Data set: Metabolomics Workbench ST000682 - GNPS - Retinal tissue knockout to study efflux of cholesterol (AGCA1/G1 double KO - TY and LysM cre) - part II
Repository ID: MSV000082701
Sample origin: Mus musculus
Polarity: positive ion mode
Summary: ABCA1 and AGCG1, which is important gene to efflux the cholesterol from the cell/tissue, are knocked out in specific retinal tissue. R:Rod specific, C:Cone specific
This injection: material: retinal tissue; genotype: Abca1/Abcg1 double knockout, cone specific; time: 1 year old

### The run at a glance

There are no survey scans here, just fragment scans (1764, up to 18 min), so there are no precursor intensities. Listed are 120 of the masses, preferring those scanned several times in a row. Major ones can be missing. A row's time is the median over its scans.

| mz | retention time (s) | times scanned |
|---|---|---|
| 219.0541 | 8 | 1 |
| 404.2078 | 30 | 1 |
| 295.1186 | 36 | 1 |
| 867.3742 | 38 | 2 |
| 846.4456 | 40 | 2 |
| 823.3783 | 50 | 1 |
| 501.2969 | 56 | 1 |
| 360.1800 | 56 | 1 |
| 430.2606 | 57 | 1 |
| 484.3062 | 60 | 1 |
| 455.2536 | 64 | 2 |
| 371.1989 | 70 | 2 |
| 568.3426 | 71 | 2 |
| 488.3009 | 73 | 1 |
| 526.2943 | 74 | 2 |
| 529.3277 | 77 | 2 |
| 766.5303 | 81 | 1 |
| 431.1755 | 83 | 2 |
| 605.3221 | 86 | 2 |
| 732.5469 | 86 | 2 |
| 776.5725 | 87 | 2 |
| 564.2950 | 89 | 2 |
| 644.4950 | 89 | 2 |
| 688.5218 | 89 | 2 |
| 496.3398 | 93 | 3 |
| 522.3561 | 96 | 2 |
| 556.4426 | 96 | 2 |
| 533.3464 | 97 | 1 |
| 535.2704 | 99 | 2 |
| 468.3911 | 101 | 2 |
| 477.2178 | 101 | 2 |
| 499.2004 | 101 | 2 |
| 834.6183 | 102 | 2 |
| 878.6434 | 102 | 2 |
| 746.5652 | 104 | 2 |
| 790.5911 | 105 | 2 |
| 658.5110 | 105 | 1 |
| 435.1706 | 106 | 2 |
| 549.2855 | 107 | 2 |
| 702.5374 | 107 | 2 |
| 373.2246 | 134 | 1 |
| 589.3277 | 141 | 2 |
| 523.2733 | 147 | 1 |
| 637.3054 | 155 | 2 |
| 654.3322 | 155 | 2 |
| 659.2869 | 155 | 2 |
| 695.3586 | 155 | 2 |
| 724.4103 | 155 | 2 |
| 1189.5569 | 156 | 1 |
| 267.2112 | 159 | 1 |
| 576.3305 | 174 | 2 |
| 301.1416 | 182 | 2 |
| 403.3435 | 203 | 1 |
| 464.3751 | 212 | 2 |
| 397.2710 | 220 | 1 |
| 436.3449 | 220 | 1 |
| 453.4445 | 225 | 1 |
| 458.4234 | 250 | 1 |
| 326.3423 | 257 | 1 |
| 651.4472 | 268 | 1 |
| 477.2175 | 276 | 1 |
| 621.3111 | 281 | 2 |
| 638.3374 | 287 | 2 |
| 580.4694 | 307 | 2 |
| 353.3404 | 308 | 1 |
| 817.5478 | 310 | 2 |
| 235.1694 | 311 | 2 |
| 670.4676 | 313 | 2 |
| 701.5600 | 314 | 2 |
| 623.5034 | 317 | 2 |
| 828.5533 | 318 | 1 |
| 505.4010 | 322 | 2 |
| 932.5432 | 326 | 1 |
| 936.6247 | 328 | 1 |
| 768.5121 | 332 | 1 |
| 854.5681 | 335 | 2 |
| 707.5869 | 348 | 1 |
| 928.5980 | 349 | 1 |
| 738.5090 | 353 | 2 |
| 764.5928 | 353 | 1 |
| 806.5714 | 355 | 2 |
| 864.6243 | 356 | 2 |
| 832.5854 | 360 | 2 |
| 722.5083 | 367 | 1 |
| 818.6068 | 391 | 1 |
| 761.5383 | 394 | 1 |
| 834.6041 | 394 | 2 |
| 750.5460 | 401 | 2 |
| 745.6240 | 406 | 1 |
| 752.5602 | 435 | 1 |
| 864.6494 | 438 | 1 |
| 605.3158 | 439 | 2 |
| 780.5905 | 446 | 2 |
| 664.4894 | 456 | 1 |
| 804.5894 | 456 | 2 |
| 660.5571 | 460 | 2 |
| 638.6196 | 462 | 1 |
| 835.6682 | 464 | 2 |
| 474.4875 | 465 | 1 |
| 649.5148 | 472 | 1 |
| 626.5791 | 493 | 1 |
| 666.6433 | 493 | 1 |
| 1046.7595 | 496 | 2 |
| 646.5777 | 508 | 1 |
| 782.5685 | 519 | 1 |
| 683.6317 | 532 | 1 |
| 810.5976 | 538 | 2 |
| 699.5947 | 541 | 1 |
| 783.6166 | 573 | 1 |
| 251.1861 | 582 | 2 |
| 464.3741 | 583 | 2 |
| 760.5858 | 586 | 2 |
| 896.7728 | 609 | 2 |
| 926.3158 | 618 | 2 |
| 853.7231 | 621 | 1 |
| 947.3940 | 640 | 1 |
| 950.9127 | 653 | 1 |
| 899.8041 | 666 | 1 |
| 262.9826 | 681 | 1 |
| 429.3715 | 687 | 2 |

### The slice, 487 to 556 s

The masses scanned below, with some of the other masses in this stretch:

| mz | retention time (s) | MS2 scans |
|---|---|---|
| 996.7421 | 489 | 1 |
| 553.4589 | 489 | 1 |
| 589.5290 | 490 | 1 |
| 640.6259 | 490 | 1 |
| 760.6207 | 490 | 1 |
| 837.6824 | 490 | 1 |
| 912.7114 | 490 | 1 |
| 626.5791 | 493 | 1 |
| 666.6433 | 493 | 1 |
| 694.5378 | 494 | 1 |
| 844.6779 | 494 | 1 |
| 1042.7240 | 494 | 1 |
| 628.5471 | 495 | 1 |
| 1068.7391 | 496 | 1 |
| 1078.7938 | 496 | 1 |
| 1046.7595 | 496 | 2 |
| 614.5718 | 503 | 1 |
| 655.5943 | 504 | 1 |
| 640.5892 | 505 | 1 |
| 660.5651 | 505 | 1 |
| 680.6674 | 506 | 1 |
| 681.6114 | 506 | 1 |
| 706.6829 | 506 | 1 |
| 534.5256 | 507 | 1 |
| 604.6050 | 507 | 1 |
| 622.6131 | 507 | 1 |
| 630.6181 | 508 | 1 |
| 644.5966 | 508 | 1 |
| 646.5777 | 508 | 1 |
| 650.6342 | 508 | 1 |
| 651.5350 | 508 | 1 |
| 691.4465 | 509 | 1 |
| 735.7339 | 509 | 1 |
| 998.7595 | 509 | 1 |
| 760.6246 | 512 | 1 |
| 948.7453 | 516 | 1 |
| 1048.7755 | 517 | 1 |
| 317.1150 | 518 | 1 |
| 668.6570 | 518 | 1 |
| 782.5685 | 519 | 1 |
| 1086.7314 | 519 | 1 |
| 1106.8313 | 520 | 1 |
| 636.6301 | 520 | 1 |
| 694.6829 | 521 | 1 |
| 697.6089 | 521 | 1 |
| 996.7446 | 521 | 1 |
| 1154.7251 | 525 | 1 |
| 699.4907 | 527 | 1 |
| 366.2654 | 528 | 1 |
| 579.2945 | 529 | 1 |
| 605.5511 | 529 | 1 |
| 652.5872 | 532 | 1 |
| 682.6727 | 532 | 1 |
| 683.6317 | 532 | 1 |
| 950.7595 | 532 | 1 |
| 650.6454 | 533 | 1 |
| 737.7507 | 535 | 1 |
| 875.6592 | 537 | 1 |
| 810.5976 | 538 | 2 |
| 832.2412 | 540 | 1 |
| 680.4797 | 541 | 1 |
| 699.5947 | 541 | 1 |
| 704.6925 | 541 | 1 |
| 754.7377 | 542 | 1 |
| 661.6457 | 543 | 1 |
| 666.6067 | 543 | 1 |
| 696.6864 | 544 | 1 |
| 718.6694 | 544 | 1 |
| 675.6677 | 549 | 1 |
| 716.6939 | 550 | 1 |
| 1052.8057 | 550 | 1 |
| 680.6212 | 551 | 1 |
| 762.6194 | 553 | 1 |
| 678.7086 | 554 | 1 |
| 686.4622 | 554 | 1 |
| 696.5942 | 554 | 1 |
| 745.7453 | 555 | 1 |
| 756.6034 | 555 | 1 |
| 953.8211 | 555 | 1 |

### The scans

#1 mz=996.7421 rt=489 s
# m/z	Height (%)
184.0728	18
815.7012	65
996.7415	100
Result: Likely the lipid PC 52:9 (C60H102NO8P, [M+H]+). Estimated probability 0.71.
Peak assignments:
  996.7415 C60H103NO8P+ (precursor)
  184.0728 C5H15NO4P+

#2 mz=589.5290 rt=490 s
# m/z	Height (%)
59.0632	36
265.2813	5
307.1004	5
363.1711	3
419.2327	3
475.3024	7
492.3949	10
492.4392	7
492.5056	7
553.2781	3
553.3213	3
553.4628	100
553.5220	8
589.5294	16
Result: Tentative composition C37H69N2O3+. Another ion of the same compound would help confirm this. Some main peaks are unassigned, so the spectrum may be mixed.

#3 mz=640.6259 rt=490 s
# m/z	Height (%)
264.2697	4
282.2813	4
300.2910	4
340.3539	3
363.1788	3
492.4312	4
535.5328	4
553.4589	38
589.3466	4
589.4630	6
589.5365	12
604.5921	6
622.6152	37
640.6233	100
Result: Tentative composition C40H82NO4+. This scan alone may not settle the call.

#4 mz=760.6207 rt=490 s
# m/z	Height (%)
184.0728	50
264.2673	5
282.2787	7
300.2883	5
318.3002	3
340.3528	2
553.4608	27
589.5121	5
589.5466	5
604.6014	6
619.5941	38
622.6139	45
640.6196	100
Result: Ion formula C43H87NO7P+; adduct and structure open. Estimated probability 0.92. Likely class: Glycerophospholipids. This scan alone may not settle the call.
Peak assignments:
  640.6196 C40H82NO4+ (C3H5O3P lost)
  622.6139 C40H80NO3+ (C3H7O4P lost)
  604.6014 C40H78NO2+ (C3H9O5P lost)
  553.4608 C30H66O6P+
  300.2883 C18H38NO2+
  282.2787 C18H36NO+
  264.2673 C18H34N+
  184.0728 C5H15NO4P+

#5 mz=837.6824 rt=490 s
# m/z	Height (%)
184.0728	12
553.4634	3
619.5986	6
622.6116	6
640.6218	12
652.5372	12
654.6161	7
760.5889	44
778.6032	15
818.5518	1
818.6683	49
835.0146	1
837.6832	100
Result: C47H95N2NaO6P+; most likely C47H95N2O6P as [M+Na]+. No structure assigned. Estimated probability 0.88.
Peak assignments:
  837.6832 C47H95N2NaO6P+ (precursor)
  778.6032 C44H86NNaO6P+ (C3H9N lost)
  652.5372 C37H76NNaO4P+ (C10H19NO2 lost)
  622.6116 C40H80NO3+

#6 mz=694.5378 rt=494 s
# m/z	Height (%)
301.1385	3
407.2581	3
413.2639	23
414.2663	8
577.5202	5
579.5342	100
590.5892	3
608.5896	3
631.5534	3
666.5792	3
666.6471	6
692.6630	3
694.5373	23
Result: Tentative composition C37H77NO8P+. This scan alone may not settle the call.

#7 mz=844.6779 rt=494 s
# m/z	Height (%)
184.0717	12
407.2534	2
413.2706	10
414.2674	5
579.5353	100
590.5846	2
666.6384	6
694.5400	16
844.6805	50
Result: Likely the lipid PC 40:1 (C48H94NO8P, [M+H]+). This scan alone may not settle the call. Estimated probability 0.75.
Peak assignments:
  844.6805 C48H95NO8P+ (precursor)
  694.5400 C37H77NO8P+ (C11H18 lost)
  666.6384 C42H84NO4+ (C6H11O4P lost)
  579.5353 C37H71O4+

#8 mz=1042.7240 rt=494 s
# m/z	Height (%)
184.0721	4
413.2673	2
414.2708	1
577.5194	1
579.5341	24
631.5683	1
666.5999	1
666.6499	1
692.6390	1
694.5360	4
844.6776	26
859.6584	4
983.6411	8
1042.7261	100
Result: Likely the lipid PC 54:11 (C62H102NO8P, [M+Na]+). This scan alone may not settle the call. Estimated probability 0.86.

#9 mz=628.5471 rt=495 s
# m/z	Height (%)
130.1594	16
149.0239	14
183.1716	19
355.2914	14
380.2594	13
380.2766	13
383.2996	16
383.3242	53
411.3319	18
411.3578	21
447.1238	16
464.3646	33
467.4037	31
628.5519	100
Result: Small ions: 130.1594 C8H20N+.

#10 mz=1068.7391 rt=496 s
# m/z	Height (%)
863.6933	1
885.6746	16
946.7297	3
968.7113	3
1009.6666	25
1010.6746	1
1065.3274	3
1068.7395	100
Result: C64H104NNaO8P+; most likely C64H104NO8P as [M+Na]+. No structure assigned. This scan alone may not settle the call. Estimated probability 0.72.
Peak assignments:
  1068.7395 C64H104NNaO8P+ (precursor)
  1009.6666 C61H95NaO8P+ (C3H9N lost)

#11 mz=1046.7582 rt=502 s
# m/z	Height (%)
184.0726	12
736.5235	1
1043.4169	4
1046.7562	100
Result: Elutes with scan 10, and together they fit one molecule, C64H104NO8P, as [M+Na]+ there and [M+H]+ here. The ion is then C64H105NO8P+.
Peak assignments:
  1046.7562 C64H105NO8P+ (precursor)
  736.5235 C42H75NO7P+
  184.0726 C5H15NO4P+

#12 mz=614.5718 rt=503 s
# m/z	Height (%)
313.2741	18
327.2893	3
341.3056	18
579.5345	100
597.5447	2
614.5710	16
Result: Tentative composition C37H76NO5+.
Peak assignments:
  614.5710 C37H76NO5+ (precursor)
  579.5345 C37H71O4+ (H2O + NH3 lost)
  341.3056 C21H41O3+
  313.2741 C19H37O3+

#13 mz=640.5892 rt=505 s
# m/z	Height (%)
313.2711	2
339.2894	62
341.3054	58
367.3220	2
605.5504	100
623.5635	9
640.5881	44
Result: [M+NH4]+ of DG 18:0_18:1, C39H74O5 (rule-based lipid annotation).
Peak assignments:
  640.5881 C39H78NO5+ (precursor)
  623.5635 C39H75O5+ (NH3 lost)
  605.5504 C39H73O4+ (H2O + NH3 lost)
  341.3054 C21H41O3+
  339.2894 C21H39O3+

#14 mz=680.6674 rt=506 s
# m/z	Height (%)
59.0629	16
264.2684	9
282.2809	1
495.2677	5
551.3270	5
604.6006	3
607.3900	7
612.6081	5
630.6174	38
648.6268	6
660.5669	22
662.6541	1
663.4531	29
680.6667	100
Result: Likely inorganic or metal-containing ion. This scan alone may not settle the call. Estimated probability 0.78.

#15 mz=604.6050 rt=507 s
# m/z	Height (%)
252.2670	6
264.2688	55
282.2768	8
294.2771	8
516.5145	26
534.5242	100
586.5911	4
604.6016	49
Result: Ion formula C40H78NO2+; adduct and structure open. Estimated probability 0.98.
Peak assignments:
  604.6016 C40H78NO2+ (precursor)
  586.5911 C40H76NO+ (H2O lost)
  534.5242 C35H68NO2+ (C5H10 lost)
  516.5145 C35H66NO+ (C5H12O lost)
  264.2688 C18H34N+
  252.2670 C17H34N+

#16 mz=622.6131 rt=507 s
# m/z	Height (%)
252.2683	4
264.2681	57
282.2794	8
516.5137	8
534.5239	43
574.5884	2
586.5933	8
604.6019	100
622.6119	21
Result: Level 3: Cer 18:1;O2/22:0 | C40H79NO3 | [M+H]+.
Peak assignments:
  622.6119 C40H80NO3+ (precursor)
  604.6019 C40H78NO2+ (H2O lost)
  586.5933 C40H76NO+ (2 H2O lost)
  534.5239 C35H68NO2+ (C5H12O lost)
  282.2794 C18H36NO+
  264.2681 C18H34N+
  252.2683 C17H34N+

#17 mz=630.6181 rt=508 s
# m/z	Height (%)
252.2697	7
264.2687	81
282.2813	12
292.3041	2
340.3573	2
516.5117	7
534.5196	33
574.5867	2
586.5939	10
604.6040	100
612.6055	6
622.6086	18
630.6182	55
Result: Ion formula C42H80NO2+; adduct and structure open. This scan alone may not settle the call. Estimated probability 0.96.
Peak assignments:
  630.6182 C42H80NO2+ (precursor)
  612.6055 C42H78NO+ (H2O lost)
  604.6040 C40H78NO2+ (C2H2 lost)
  586.5939 C40H76NO+ (C2H4O lost)
  516.5117 C35H66NO+ (C7H14O lost)
  264.2687 C18H34N+
  252.2697 C17H34N+

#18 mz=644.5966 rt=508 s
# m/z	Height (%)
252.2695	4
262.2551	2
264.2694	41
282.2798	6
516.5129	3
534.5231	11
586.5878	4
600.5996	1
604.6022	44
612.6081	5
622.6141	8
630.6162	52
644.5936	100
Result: Comes out with scan 16, and together they fit one molecule, C40H79NO3, as [M+H]+ there and [M+Na]+ here. That would make the ion C40H79NNaO3+.
Peak assignments:
  644.5936 C40H79NNaO3+ (precursor)
  586.5878 C38H77NNaO+ (C2H2O2 lost)
  282.2798 C18H36NO+
  264.2694 C18H34N+
  252.2695 C17H34N+

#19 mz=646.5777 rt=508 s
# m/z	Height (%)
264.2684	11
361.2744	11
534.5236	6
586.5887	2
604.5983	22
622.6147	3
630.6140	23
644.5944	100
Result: Likely inorganic or metal-containing ion. Estimated probability 0.80.

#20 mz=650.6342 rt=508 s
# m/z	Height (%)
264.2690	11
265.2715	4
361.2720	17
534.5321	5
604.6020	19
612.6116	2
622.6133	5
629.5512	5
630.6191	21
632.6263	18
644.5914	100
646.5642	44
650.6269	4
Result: Likely inorganic or metal-containing ion. Estimated probability 0.65.

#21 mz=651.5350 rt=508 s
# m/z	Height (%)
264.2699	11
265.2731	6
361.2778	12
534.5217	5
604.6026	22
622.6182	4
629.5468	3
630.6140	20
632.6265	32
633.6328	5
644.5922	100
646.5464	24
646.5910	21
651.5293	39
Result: Likely inorganic or metal-containing ion. Estimated probability 0.65.

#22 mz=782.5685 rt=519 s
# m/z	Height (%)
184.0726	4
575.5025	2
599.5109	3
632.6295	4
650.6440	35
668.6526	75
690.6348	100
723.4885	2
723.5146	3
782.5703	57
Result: Tentative composition C44H81NO8P+. Some main peaks are unassigned, so the spectrum may be mixed.

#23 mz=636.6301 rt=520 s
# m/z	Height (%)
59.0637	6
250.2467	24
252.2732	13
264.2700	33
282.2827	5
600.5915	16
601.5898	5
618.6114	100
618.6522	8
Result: Tentative composition C41H82NO3+. The call may need more than this one scan.

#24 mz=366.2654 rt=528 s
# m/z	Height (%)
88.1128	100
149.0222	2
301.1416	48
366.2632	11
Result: Tentative composition C21H36NO4+. Possibly formed in the source. Estimated probability 0.64.
Peak assignments:
  366.2632 C21H36NO4+ (precursor)
  88.1128 C5H14N+

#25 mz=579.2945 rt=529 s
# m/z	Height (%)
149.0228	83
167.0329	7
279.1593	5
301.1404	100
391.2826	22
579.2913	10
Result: Ion formula C32H44NaO8+; adduct and structure open. Estimated probability 0.98.
Peak assignments:
  579.2913 C32H44NaO8+ (precursor)
  301.1404 C16H22NaO4+
  279.1593 C16H23O4+
  167.0329 C8H7O4+
  149.0228 C8H5O3+

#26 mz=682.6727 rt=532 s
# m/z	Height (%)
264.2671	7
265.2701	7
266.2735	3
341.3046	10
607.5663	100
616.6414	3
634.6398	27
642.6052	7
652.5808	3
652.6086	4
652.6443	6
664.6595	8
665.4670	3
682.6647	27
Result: Tentative composition C43H88NO4+. Some main peaks are unassigned, so the spectrum may be mixed.

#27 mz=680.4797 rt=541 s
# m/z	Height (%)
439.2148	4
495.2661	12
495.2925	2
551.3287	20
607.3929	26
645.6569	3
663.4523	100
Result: Likely Tris(2,4-di-tert-butylphenyl)phosphate, CC(C)(C)c1ccc(OP(=O)(Oc2ccc(C(C)(C)C)cc2C(C)(C)C)Oc2ccc(C(C)(C)C)cc2C(C)(C)C)c(C(C)(C)C)c1 or a close isomer (C42H63O4P, [M+NH4]+). Estimated probability 0.77.
Peak assignments:
  663.4523 C42H64O4P+ (NH3 lost)
  607.3929 C38H56O4P+ (C4H11N lost)
  551.3287 C34H48O4P+ (C8H19N lost)
  495.2661 C30H40O4P+ (C12H27N lost)
Structure candidates for C42H63O4P [M+NH4]+, most likely first:
  Tris(2,4-di-tert-butylphenyl)phosphate, CC(C)(C)c1ccc(OP(=O)(Oc2ccc(C(C)(C)C)cc2C(C)(C)C)Oc2ccc(C(C)(C)C)cc2C(C)(C)C)c(C(C)(C)C)c1 (36%)
  tris(3,5-ditert-butylphenyl) phosphate, CC(C)(C)c1cc(OP(=O)(Oc2cc(C(C)(C)C)cc(C(C)(C)C)c2)Oc2cc(C(C)(C)C)cc(C(C)(C)C)c2)cc(C(C)(C)C)c1 (4%)
  other (60%)

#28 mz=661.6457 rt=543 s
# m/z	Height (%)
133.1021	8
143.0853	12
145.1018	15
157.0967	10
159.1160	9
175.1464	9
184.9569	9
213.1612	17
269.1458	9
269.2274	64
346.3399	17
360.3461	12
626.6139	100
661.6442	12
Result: Small ions: 159.1160 C12H15+, 145.1018 C11H13+, 143.0853 C11H11+, 133.1021 C10H13+.

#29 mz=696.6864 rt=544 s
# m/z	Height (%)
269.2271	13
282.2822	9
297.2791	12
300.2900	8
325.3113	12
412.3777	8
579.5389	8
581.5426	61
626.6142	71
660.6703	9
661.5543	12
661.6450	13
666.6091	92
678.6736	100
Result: A weak lead: Cer 44:0;O3, C44H89NO4, [M+H]+.

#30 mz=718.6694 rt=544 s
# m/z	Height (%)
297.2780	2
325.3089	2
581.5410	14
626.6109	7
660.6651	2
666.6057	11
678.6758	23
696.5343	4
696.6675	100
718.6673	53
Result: Comes out with scan 29, and the two masses fit one molecule, C44H89NO4, as [M+H]+ there and [M+Na]+ here. That would make the ion C44H89NNaO4+.

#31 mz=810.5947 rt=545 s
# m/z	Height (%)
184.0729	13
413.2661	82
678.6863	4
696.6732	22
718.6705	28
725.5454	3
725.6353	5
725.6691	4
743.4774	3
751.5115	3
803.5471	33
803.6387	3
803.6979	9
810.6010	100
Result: A weak lead: PC 36:1, C44H86NO8P, [M+Na]+. Another ion of the same compound would help confirm this. Estimated probability 0.64.

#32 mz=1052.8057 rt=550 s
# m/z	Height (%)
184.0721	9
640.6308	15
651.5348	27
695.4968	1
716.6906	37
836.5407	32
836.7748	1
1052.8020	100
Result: A weak lead: PC 56:9, C64H110NO8P, [M+H]+. Estimated probability 0.51.
Peak assignments:
  1052.8020 C64H111NO8P+ (precursor)
  716.6906 C47H90NO3+
  184.0721 C5H15NO4P+

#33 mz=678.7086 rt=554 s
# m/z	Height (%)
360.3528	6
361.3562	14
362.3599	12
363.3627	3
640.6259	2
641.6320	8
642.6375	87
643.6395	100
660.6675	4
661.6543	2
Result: Likely inorganic or metal-containing ion. Estimated probability 0.80.

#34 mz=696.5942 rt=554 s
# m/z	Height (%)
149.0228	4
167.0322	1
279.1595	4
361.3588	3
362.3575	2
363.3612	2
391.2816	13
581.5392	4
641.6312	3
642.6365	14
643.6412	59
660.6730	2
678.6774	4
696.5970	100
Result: Likely inorganic or metal-containing ion. Estimated probability 0.80.

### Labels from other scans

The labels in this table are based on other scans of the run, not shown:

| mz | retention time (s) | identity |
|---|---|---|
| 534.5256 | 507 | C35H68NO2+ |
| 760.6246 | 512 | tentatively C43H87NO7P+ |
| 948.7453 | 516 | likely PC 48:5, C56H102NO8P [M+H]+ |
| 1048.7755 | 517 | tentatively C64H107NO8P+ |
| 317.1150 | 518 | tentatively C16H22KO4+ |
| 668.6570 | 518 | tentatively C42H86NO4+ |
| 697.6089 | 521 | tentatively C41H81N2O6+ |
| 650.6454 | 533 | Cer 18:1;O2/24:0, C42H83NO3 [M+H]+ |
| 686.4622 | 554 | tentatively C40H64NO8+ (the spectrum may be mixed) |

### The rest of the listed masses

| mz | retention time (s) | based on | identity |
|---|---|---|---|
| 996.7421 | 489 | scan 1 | likely PC 52:9, C60H102NO8P [M+H]+ |
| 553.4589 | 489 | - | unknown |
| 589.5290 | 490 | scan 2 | tentatively C37H69N2O3+ (the spectrum may be mixed) |
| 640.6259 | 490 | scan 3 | tentatively C40H82NO4+ |
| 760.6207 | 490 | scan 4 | probably C43H87NO7P+ |
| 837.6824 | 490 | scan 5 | probably C47H95N2O6P [M+Na]+ |
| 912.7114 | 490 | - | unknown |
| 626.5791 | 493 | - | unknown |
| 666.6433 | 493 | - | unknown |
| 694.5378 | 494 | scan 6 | tentatively C37H77NO8P+ |
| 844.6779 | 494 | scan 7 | likely PC 40:1, C48H94NO8P [M+H]+ |
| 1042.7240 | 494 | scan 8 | likely PC 54:11, C62H102NO8P [M+Na]+ |
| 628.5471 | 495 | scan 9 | unknown |
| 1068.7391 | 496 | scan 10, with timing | probably [M+Na]+ of the molecule that gives 1046.7595 (C64H104NO8P) |
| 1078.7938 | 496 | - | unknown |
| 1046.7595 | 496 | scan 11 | probably C64H104NO8P [M+H]+ |
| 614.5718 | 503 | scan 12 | tentatively C37H76NO5+ |
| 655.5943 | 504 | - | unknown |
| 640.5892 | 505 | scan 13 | DG 18:0_18:1, C39H74O5 [M+NH4]+ |
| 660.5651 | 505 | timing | probably [M+K]+ of the molecule that gives 622.6131 (Cer 18:1;O2/22:0) |
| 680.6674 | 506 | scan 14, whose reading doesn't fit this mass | unknown |
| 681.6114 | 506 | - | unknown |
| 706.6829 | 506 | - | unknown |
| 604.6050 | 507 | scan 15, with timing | probably [M+H-H2O]+ of the molecule that gives 622.6131 (Cer 18:1;O2/22:0) |
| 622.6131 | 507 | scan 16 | Cer 18:1;O2/22:0, C40H79NO3 [M+H]+ |
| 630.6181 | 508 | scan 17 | probably C42H80NO2+ |
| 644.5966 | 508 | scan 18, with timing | probably [M+Na]+ of the molecule that gives 622.6131 (Cer 18:1;O2/22:0) |
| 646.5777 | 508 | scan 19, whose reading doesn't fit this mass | unknown |
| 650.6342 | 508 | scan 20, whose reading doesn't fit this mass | unknown |
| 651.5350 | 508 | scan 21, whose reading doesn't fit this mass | unknown |
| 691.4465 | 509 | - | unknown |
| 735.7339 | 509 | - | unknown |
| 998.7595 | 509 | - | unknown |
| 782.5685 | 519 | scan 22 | tentatively C44H81NO8P+ (the spectrum may be mixed) |
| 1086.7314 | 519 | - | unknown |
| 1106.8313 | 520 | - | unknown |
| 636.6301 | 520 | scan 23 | tentatively C41H82NO3+ |
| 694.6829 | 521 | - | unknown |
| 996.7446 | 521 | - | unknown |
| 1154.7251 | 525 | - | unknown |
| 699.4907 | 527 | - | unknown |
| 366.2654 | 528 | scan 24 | tentatively C21H36NO4+ |
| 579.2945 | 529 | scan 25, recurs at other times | C32H44NaO8+ (perhaps background, or a peak's tail) |
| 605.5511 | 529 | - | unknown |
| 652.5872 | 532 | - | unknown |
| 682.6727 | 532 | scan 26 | tentatively C43H88NO4+ (the spectrum may be mixed) |
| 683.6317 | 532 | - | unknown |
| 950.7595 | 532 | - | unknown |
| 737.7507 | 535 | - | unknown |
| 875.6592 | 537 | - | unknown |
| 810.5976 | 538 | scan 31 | tentatively PC 36:1, C44H86NO8P [M+Na]+ |
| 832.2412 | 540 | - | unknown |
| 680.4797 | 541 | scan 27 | likely Tris(2,4-di-tert-butylphenyl)phosphate or an isomer, C42H63O4P [M+NH4]+, usually a lab contaminant |
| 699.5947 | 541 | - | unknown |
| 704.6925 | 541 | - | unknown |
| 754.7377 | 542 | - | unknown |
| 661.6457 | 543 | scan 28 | unknown |
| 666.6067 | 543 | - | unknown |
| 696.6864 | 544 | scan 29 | tentatively Cer 44:0;O3, C44H89NO4 [M+H]+ |
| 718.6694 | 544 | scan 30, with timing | probably [M+Na]+ of the molecule that gives 696.6864 (tentatively Cer 44:0;O3) |
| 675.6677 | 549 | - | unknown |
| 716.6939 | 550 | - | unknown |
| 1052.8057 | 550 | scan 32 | tentatively PC 56:9, C64H110NO8P [M+H]+ |
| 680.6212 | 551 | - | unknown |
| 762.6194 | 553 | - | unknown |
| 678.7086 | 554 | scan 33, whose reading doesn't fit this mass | unknown |
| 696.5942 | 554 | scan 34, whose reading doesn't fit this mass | unknown |
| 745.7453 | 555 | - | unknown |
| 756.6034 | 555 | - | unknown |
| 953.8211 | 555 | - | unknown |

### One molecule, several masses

- At 496 s, 2 masses probably come from one molecule, C64H104NO8P: 1046.7595 [M+H]+ and 1068.7391 [M+Na]+.
- At 507 s, 4 masses probably come from one molecule, Cer 18:1;O2/22:0 (C40H79NO3): 622.6131 [M+H]+, 644.5966 [M+Na]+, 660.5651 [M+K]+ and 604.6050 [M+H-H2O]+.
- At 544 s, 2 masses probably come from one molecule, tentatively Cer 44:0;O3 (C44H89NO4): 696.6864 [M+H]+ and 718.6694 [M+Na]+.